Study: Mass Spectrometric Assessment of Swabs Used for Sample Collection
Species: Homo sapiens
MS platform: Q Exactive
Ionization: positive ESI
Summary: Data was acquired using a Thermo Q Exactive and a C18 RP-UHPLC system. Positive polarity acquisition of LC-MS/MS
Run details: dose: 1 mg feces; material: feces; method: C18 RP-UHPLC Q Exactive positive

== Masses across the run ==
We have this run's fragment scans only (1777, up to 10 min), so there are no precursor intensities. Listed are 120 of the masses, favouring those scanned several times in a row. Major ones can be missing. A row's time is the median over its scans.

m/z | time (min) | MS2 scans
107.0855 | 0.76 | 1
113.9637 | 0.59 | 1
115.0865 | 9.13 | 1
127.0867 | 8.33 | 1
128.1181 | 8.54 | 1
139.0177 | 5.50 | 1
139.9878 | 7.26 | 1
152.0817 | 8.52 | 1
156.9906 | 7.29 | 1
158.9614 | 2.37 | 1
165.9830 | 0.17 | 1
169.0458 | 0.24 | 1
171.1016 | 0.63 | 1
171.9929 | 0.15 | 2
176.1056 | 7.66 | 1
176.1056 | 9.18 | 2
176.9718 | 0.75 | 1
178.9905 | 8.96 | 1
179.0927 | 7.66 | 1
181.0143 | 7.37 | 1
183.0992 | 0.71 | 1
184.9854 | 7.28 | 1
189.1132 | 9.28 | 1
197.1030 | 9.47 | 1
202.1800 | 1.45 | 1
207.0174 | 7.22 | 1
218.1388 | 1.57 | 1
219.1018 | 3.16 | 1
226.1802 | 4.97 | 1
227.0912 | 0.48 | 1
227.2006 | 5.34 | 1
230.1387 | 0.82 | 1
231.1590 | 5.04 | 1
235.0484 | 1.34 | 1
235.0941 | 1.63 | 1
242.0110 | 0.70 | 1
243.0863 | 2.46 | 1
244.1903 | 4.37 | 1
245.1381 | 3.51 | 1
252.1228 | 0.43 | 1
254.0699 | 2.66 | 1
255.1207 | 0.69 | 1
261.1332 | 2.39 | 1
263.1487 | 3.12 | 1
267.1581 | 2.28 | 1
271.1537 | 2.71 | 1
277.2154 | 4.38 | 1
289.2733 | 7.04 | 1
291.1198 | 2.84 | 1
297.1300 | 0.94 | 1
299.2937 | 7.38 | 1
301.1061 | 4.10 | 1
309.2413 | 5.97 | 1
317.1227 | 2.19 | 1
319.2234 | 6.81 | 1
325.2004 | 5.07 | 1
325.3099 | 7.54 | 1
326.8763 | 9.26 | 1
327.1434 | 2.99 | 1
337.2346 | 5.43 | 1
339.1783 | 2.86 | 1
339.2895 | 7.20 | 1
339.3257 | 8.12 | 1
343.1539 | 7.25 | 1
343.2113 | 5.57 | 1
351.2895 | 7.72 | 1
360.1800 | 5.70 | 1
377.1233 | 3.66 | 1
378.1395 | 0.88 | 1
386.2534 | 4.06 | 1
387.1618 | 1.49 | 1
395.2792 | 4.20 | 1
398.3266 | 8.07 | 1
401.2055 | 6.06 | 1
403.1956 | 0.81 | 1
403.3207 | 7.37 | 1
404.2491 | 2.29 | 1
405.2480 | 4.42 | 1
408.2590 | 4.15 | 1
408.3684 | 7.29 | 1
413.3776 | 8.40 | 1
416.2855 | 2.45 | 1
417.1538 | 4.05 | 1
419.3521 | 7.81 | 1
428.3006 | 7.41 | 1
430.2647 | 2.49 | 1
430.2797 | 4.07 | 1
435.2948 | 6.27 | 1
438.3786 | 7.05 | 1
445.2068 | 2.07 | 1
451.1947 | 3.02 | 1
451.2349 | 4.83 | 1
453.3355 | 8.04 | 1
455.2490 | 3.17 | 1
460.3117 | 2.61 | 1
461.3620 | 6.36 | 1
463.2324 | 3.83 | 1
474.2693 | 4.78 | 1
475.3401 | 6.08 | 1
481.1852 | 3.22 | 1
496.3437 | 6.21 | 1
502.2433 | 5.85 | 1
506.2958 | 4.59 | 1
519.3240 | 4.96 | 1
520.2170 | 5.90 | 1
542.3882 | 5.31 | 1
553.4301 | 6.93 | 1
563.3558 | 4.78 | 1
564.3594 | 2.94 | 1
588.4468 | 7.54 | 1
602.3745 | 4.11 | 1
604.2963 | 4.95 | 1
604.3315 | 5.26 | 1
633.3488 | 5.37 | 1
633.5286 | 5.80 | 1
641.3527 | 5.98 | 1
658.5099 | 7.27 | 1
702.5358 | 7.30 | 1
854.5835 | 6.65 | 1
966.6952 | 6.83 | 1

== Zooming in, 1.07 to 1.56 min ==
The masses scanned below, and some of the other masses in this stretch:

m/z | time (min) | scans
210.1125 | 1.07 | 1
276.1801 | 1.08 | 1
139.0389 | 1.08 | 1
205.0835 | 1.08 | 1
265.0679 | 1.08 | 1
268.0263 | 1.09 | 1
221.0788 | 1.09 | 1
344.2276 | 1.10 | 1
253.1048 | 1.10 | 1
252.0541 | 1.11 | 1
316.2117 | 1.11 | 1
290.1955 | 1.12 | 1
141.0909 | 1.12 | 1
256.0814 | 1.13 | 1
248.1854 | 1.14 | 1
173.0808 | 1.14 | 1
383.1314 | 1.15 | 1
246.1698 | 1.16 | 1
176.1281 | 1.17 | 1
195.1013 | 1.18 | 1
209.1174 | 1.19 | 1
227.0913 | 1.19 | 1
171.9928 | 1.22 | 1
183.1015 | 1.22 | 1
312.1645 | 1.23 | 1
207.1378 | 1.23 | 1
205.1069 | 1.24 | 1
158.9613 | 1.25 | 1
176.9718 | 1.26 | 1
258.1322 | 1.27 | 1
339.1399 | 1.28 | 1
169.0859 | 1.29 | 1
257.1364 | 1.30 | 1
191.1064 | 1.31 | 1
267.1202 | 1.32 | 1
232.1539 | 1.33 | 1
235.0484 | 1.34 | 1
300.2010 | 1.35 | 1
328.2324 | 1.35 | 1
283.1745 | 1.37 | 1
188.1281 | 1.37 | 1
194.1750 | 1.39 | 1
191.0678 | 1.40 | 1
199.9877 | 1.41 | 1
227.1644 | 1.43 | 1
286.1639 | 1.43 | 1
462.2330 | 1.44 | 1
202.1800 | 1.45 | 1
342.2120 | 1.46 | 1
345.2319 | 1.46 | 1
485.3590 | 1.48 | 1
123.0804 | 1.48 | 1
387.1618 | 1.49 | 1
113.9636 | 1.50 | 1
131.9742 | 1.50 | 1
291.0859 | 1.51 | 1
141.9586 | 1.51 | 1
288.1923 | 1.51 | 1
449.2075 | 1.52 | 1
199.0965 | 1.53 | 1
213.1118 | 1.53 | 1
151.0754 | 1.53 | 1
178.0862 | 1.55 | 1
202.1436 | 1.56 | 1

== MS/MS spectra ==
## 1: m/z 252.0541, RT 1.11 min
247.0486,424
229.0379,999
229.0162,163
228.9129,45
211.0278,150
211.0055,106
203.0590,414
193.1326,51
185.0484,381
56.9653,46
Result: Reads as metal adduct ion.

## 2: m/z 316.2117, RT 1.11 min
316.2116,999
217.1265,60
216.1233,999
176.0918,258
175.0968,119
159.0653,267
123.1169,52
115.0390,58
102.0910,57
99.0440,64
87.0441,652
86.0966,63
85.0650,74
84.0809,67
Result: Assigned product ions: 216.1233 C10H18NO4+, 159.0653 C7H11O4+, 87.0441 C4H7O2+. C16H30NO5+; most likely C16H29NO5 as [M+H]+. No structure assigned.
Chance of each structure for C16H29NO5 [M+H]+:
- 0.49 COC(=O)CCC(=O)OCCN1C(C)(C)CC(O)CC1(C)C
- 0.06 C=C(CC(=O)OC)OOCCN1C(C)(C)CC(O)CC1(C)C
- 0.03 COC(=O)CCC(=O)OCCN1C(C)(C)CCC(O)C1(C)C
- 0.42 something else

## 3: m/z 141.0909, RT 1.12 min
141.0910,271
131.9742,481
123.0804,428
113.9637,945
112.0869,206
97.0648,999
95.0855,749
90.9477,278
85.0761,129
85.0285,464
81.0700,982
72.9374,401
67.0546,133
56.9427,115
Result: Losses from the precursor: H2O to 123.0804, CH2O2 to 95.0855, C4H8 to 85.0285, C2H4O2 to 81.0700. Peaks explained: 97.0648 C6H9O+, 81.0700 C6H9+. C8H13O2+; most likely C8H12O2 as [M+H]+. No structure assigned.

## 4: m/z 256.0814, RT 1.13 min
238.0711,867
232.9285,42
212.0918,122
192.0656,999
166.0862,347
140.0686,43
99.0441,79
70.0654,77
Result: Fragments: 238.0711 C11H12NO5+, 212.0918 C10H14NO4+, 192.0656 C10H10NO3+, 166.0862 C9H12NO2+, 99.0441 C5H7O2+, 70.0654 C4H8N+. C11H14NO6+; most likely C11H13NO6 as [M+H]+. No structure assigned.
Chance of each structure for C11H13NO6 [M+H]+:
- 0.23 Caramboxin, COc1cc(O)c(C(=O)O)c(CC(N)C(=O)O)c1
- 0.77 something else

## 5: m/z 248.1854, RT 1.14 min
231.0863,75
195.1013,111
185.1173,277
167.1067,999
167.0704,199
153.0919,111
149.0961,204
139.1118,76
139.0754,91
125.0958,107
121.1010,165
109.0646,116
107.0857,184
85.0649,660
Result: Peaks explained: 185.1173 C10H17O3+, 167.1067 C10H15O2+, 149.0961 C10H13O+, 85.0649 C5H9O+. C12H26NO4+; most likely C12H22O4 as [M+NH4]+. No structure assigned.

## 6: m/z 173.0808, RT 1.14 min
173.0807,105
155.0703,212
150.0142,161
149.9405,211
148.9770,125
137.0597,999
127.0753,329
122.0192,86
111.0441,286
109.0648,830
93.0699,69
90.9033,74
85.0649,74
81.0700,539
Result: Fragment formulas: 137.0597 C8H9O2+, 109.0648 C7H9O+, 81.0700 C6H9+. The ion is C8H13O4+.

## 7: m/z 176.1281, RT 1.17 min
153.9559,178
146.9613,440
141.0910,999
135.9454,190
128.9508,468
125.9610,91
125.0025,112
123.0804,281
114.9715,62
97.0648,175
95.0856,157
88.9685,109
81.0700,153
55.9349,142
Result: Fragments: 141.0910 C8H13O2+, 123.0804 C8H11O+. C8H18NO3+; most likely C8H14O3 as [M+NH4]+. No structure assigned.
Chance of each structure for C8H14O3 [M+NH4]+:
- 0.05 5-ethyl-5-[(1R)-1-hydroxyethyl]oxolan-2-one, CCC1(C(C)O)CCC(=O)O1
- 0.05 4-ethyl-5-oxohexanoic acid, CCC(CCC(=O)O)C(C)=O
- 0.04 6-(1-hydroxyethyl)-5-methyloxan-2-one, CC(O)C1OC(=O)CCC1C
- 0.86 something else

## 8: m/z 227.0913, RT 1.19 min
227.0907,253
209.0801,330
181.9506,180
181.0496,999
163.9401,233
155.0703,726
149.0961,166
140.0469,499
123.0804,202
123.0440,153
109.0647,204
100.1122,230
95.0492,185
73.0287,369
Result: Losses from the precursor: H2O to 209.0801, C2H6O to 181.0496, C5H8O4 to 95.0492. Fragments: 181.0496 C9H9O4+, 155.0703 C8H11O3+, 73.0287 C3H5O2+. [M+H]+ of C11H14O5; a weak lead is COc1cc(C(=O)CCO)cc(OC)c1O or something close to it.
Chance of each structure for C11H14O5 [M+H]+:
- 0.39 COc1cc(C(=O)CCO)cc(OC)c1O
- 0.04 3-hydroxy-1-(3-hydroxy-4,5-dimethoxyphenyl)propan-1-one, COc1cc(C(=O)CCO)cc(O)c1OC
- 0.57 something else

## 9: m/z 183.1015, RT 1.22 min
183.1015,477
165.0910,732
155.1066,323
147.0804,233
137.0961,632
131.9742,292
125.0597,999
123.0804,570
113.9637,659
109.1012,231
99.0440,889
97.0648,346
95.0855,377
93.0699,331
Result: Fragments: 165.0910 C10H13O2+, 137.0961 C9H13O+, 125.0597 C7H9O2+, 99.0440 C5H7O2+. The ion is C10H15O3+.

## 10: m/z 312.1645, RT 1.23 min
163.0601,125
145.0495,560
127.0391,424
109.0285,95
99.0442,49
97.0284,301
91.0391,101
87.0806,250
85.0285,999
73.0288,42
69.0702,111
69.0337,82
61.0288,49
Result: C12H26NO8+; most likely C12H22O8 as [M+NH4]+. No structure assigned.

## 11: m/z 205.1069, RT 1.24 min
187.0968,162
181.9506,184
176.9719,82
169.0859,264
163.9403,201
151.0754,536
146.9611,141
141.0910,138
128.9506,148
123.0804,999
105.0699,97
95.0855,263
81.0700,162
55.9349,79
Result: Assigned product ions: 169.0859 C9H13O3+, 151.0754 C9H11O2+, 123.0804 C8H11O+, 95.0855 C7H11+. C9H17O5+; most likely C9H16O5 as [M+H]+. No structure assigned.
Chance of each structure for C9H16O5 [M+H]+:
- 0.15 4-hydroxynonanedioic acid, O=C(O)CCCCC(O)CCC(=O)O
- 0.08 3-hydroxynonanedioic acid, O=C(O)CCCCCC(O)CC(=O)O (in silico)
- 0.07 2-hydroxynonanedioic acid, O=C(O)CCCCCCC(O)C(=O)O
- 0.70 something else

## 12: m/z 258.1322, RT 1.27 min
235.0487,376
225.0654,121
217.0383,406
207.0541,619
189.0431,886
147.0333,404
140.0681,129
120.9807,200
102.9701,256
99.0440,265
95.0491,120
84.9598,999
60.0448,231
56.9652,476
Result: Low-mass fragments fit 60.0448 C2H6NO+.

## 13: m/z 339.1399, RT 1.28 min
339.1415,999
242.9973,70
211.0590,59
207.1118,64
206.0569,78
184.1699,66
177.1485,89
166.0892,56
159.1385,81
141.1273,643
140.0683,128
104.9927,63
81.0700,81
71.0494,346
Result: Tentative formulas, best first: C12H23N2O9+, score 0.52. The first would be C12H22N2O9 as [M+H]+. Assuming C12H23N2O9+: assigned ions: 177.1485 C9H21O3+, 159.1385 C9H19O2+, 141.1273 C9H17O+, 71.0494 C4H7O+.

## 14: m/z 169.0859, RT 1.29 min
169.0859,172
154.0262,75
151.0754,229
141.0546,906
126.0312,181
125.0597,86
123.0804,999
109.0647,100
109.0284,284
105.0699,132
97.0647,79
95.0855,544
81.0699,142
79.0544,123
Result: Appears at about the same time as scan 11, and the two masses fit one molecule, C9H16O5, as [M+H]+ there and [M+H-2H2O]+ here. So this ion is probably C9H13O3+.

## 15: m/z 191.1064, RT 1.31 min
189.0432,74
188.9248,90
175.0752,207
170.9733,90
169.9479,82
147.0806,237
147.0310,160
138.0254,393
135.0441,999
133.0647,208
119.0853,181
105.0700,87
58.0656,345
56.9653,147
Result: Fragment formulas: 147.0806 C10H11O+, 135.0441 C8H7O2+. The ion is C12H15O2+. May be an in-source fragment.

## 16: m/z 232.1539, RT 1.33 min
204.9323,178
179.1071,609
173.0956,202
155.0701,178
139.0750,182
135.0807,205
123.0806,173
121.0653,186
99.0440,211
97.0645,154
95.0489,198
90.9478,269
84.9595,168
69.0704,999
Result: Fragments: 179.1071 C11H15O2+, 99.0440 C5H7O2+, 69.0704 C5H9+. Tentative composition C11H22NO4+.

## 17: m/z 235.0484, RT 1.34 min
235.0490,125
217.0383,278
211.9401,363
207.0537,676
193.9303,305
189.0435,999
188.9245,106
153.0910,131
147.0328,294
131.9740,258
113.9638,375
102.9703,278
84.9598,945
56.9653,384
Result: Likely calcium adduct ion: CaC7H15O6+.

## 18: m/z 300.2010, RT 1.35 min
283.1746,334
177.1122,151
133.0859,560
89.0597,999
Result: Assigned ions: 283.1746 C12H27O7+, 133.0859 C6H13O3+, 89.0597 C4H9O2+. [M+NH4]+ of C12H26O7: Hexaethylene glycol, OCCOCCOCCOCCOCCOCCO.
Chance of each structure for C12H26O7 [M+NH4]+:
- 0.94 Hexaethylene glycol, OCCOCCOCCOCCOCCOCCO
- 0.06 something else

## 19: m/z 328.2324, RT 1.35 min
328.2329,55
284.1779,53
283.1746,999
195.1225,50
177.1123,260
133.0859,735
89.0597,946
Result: Losses from the precursor: C2H7N to 283.1746. Tentatively CCOCCOCCOCCOCCOCCOCCO (C14H30O7, [M+NH4]+).
Chance of each structure for C14H30O7 [M+NH4]+:
- 0.63 CCOCCOCCOCCOCCOCCOCCO
- 0.37 something else

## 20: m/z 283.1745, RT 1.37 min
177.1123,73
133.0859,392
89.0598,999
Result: Elutes with scan 18, and together they fit one molecule, C12H26O7, as [M+NH4]+ there and [M+H]+ here. Fragments: 177.1123 C8H17O4+, 133.0859 C6H13O3+, 89.0598 C4H9O2+. Hexaethylene glycol, C12H26O7, [M+H]+, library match (level 2). SMILES C(COCCOCCO)OCCOCCOCCO

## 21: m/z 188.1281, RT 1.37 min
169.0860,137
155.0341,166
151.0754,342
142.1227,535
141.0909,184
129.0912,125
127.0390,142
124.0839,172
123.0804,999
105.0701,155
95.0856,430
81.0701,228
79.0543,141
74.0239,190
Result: Losses from the precursor: CH2O2 to 142.1227. Peaks explained: 142.1227 C8H16NO+, 141.0909 C8H13O2+, 123.0804 C8H11O+, 95.0856 C7H11+, 81.0701 C6H9+, 74.0239 C2H4NO2+. C9H18NO3+; most likely C9H17NO3 as [M+H]+. No structure assigned.

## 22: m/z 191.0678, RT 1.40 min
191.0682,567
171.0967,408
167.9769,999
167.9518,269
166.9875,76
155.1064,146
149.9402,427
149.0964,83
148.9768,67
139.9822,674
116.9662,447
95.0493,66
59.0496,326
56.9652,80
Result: The ion is C9H12NaO3+. This ion alone may not settle the call. Much of the strong signal is not assigned to this ion.

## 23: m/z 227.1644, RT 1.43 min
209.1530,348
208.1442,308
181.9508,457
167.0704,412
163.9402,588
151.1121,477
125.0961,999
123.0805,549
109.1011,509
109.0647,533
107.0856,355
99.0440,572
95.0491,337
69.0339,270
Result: Losses from the precursor: H2O to 209.1530. Low-mass fragments fit 151.1121 C10H15O+, 109.1011 C8H13+, 107.0856 C8H11+, 69.0339 C4H5O+.

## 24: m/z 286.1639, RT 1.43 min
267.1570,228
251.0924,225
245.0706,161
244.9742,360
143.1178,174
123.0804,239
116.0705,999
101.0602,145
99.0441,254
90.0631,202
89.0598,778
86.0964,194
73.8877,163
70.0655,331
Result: Low-mass fragments fit 116.0705 C5H10NO2+, 101.0602 C5H9O2+, 89.0598 C4H9O2+, 86.0964 C5H12N+, 70.0655 C4H8N+. Possible markers: 89.0598 (polyethylene glycol unit), 86.0964 (leucine or isoleucine immonium), 70.0655 (proline immonium).

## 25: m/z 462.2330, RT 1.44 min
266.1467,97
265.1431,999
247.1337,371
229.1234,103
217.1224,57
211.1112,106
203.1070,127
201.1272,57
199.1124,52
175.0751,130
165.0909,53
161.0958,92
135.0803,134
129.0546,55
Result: Assigned product ions: 265.1431 C15H21O4+, 247.1337 C15H19O3+, 135.0803 C9H11O+. C21H36NO10+; most likely C21H32O10 as [M+NH4]+. No structure assigned.
Chance of each structure for C21H32O10 [M+NH4]+:
- 0.27 dihydrophaseic acid 4-O-glucoside, CC(C=CC1(O)C2(C)COC1(C)CC(OC1OC(CO)C(O)C(O)C1O)C2)=CC(=O)O
- 0.05 CC1C2(OC3OC(CO)C(O)C(O)C3O)CC34CC(=O)OC3(CC(O)C4C)C1(C)CO2
- 0.68 something else

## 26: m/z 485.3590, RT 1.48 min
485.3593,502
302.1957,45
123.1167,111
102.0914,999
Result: Assigned ions: 302.1957 C15H28NO5+, 123.1167 C9H15+, 102.0914 C5H12NO+. [M+H]+ of C26H48N2O6; a weak lead is CC1(C)CC(OC(=O)CCC(=O)OC2CC(C)(C)N(CCO)C(C)(C)C2)CC(C)(C)N1CCO or something close to it.
Chance of each structure for C26H48N2O6 [M+H]+:
- 0.42 CC1(C)CC(OC(=O)CCC(=O)OC2CC(C)(C)N(CCO)C(C)(C)C2)CC(C)(C)N1CCO
- 0.04 CCON1C(C)(C)CC(OC(=O)CCC(=O)OC2CC(C)(C)N(OCC)C(C)(C)C2)CC1(C)C
- 0.54 something else

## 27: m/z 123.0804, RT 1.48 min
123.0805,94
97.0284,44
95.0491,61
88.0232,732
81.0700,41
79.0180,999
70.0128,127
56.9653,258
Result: Fragment formulas: 95.0491 C6H7O+, 79.0180 C5H3O+. C8H11O+; most likely C8H10O as [M+H]+. No structure assigned. Much of the strong signal is not assigned to this ion.

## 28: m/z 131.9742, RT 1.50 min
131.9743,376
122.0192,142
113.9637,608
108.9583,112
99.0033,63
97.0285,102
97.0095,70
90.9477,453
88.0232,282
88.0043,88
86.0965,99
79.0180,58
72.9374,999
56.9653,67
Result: Reads as inorganic or metal-containing ion.

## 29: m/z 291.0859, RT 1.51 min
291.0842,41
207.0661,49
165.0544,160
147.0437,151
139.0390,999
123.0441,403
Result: Assigned product ions: 139.0390 C7H7O3+, 123.0441 C7H7O2+. Neutral formula C15H14O6 ([M+H]+); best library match epicatechin, SMILES c1c(O)cc2c(c1O)CC(O)C(c1ccc(O)c(O)c1)O2. The isomer 3`,4,4`,5,7-Pentahydroxyflavan (Oc1cc(O)c2c(c1)OC(c1ccc(O)c(O)c1)CC2O) fits about as well.

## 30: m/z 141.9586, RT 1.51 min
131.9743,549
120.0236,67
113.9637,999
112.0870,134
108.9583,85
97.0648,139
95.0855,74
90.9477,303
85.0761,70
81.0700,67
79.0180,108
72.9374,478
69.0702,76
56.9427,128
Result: Reads as inorganic or metal-containing ion.

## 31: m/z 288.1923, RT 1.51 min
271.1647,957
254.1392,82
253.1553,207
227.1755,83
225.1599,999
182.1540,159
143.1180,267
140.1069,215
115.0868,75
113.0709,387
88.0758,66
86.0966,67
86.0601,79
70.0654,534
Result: Fragment formulas: 271.1647 C13H23N2O4+, 225.1599 C12H21N2O2+, 70.0654 C4H8N+. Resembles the [M+H]+ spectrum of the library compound (CC(CO)NC(CCCNC(N)=O)C(=O)O, m/z 234.1448); the precursor differs by +C4H6. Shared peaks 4, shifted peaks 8. That gives C13H25N3O4 ([M+H]+). The scaffold is a hypothesis.

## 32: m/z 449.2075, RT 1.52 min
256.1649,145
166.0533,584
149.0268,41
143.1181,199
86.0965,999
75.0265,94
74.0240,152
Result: Assigned ions: 256.1649 C12H22N3O3+, 166.0533 C5H12NO3S+, 143.1181 C7H15N2O+, 86.0965 C5H12N+, 75.0265 C3H7S+, 74.0240 C2H4NO2+. C18H33N4O7S+; most likely C18H32N4O7S as [M+H]+. No structure assigned. Class: Polypeptides.
Chance of each structure for C18H32N4O7S [M+H]+:
- 0.06 CC(=O)NC(C)C(=O)NCC(=O)NC(CC(C)C)C(=O)NC(CCS(C)=O)C(=O)O (in silico)
- 0.04 CCC(C)C(NC(=O)CNC(=O)C(C)NC(C)=O)C(=O)NC(CCS(C)=O)C(=O)O (in silico)
- 0.90 something else

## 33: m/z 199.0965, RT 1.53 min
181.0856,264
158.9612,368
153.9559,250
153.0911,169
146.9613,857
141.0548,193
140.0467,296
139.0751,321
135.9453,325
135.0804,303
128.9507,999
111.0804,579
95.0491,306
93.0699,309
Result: Losses from the precursor: H2O to 181.0856, CH2O2 to 153.0911, C2H4O2 to 139.0751, CH2O2 + H2O to 135.0804. Low-mass fragments fit 141.0548 C7H9O3+, 93.0699 C7H9+.

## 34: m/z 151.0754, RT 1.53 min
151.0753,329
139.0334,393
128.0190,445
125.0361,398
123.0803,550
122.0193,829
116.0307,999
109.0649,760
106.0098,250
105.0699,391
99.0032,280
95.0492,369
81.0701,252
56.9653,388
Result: Losses from the precursor: CO to 123.0803, C2H2O to 109.0649, CH2O2 to 105.0699. The ion is C9H11O2+. A better scan would help confirm this.

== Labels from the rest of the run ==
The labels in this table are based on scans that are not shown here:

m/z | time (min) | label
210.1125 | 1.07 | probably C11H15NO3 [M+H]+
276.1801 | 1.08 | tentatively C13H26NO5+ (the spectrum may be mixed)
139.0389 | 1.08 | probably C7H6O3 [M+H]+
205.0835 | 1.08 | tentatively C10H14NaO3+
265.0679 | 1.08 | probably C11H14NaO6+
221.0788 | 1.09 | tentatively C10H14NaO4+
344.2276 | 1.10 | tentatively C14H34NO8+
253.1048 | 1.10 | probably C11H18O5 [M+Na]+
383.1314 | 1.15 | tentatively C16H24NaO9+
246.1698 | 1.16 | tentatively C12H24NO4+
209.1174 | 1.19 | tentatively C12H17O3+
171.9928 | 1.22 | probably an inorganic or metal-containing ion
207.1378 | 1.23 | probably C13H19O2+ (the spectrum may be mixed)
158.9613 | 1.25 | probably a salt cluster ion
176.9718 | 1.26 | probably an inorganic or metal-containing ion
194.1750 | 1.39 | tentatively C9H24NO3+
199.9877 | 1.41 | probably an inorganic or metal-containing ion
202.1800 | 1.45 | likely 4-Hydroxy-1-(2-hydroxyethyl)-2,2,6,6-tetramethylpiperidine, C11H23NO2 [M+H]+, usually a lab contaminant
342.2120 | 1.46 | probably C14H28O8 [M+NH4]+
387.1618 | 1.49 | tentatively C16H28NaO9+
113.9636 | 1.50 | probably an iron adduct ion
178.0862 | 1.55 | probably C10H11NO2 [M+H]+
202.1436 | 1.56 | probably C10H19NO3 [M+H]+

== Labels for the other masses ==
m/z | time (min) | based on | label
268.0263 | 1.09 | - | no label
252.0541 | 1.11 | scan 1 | probably a metal adduct ion
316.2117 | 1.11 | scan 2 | probably C16H29NO5 [M+H]+
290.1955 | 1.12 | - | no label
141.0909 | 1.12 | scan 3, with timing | probably [M+H-H2O]+ of the molecule that gives 176.1281 (C8H14O3)
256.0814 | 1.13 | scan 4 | probably C11H13NO6 [M+H]+
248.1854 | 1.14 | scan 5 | probably C12H22O4 [M+NH4]+
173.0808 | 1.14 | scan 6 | C8H13O4+
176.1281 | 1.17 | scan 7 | probably C8H14O3 [M+NH4]+
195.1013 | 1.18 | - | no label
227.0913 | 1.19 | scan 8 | tentatively COc1cc(C(=O)CCO)cc(OC)c1O or an isomer, C11H14O5 [M+H]+
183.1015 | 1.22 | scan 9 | C10H15O3+
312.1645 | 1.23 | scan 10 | probably C12H22O8 [M+NH4]+
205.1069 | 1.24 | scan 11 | probably C9H16O5 [M+H]+
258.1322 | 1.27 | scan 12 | no label
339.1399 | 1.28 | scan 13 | no label
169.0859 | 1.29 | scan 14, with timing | probably [M+H-2H2O]+ of the molecule that gives 205.1069 (C9H16O5)
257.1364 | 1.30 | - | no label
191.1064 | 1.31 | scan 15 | C12H15O2+
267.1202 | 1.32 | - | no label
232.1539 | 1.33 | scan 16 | tentatively C11H22NO4+
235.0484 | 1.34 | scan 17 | probably a calcium adduct ion
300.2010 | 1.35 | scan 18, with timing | probably [M+NH4]+ of the molecule that gives 283.1745 (putatively Hexaethylene glycol), usually a lab contaminant
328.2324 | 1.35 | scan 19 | tentatively CCOCCOCCOCCOCCOCCOCCO, C14H30O7 [M+NH4]+, usually a lab contaminant
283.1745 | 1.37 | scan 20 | putatively Hexaethylene glycol, C12H26O7 [M+H]+, usually a lab contaminant
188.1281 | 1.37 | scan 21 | probably C9H17NO3 [M+H]+
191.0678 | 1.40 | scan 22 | probably C9H12NaO3+ (the spectrum may be mixed)
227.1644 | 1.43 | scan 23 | no label
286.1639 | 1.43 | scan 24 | no label
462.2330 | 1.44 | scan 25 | probably C21H32O10 [M+NH4]+
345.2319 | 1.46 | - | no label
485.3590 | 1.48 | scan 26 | tentatively CC1(C)CC(OC(=O)CCC(=O)OC2CC(C)(C)N(CCO)C(C)(C)C2)CC(C)(C)N1CCO or an isomer, C26H48N2O6 [M+H]+, usually a lab contaminant
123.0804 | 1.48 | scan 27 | probably C8H10O [M+H]+ (the spectrum may be mixed)
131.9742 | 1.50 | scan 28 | probably an inorganic or metal-containing ion
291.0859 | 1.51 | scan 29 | putatively epicatechin or an isomer, C15H14O6 [M+H]+
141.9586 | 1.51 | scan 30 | probably an inorganic or metal-containing ion
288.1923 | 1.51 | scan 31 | probably C13H25N3O4 [M+H]+
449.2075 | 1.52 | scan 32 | probably C18H32N4O7S [M+H]+
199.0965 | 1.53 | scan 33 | no label
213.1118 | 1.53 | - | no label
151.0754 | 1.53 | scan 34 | probably C9H11O2+

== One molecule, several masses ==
- At 1.17 min, 2 masses probably come from one molecule, C8H14O3: 176.1281 [M+NH4]+ and 141.0909 [M+H-H2O]+.
- At 1.24 min, 2 masses probably come from one molecule, C9H16O5: 205.1069 [M+H]+ and 169.0859 [M+H-2H2O]+.
- At 1.37 min, 2 masses probably come from one molecule, putatively Hexaethylene glycol (C12H26O7), usually a lab contaminant: 283.1745 [M+H]+ and 300.2010 [M+NH4]+.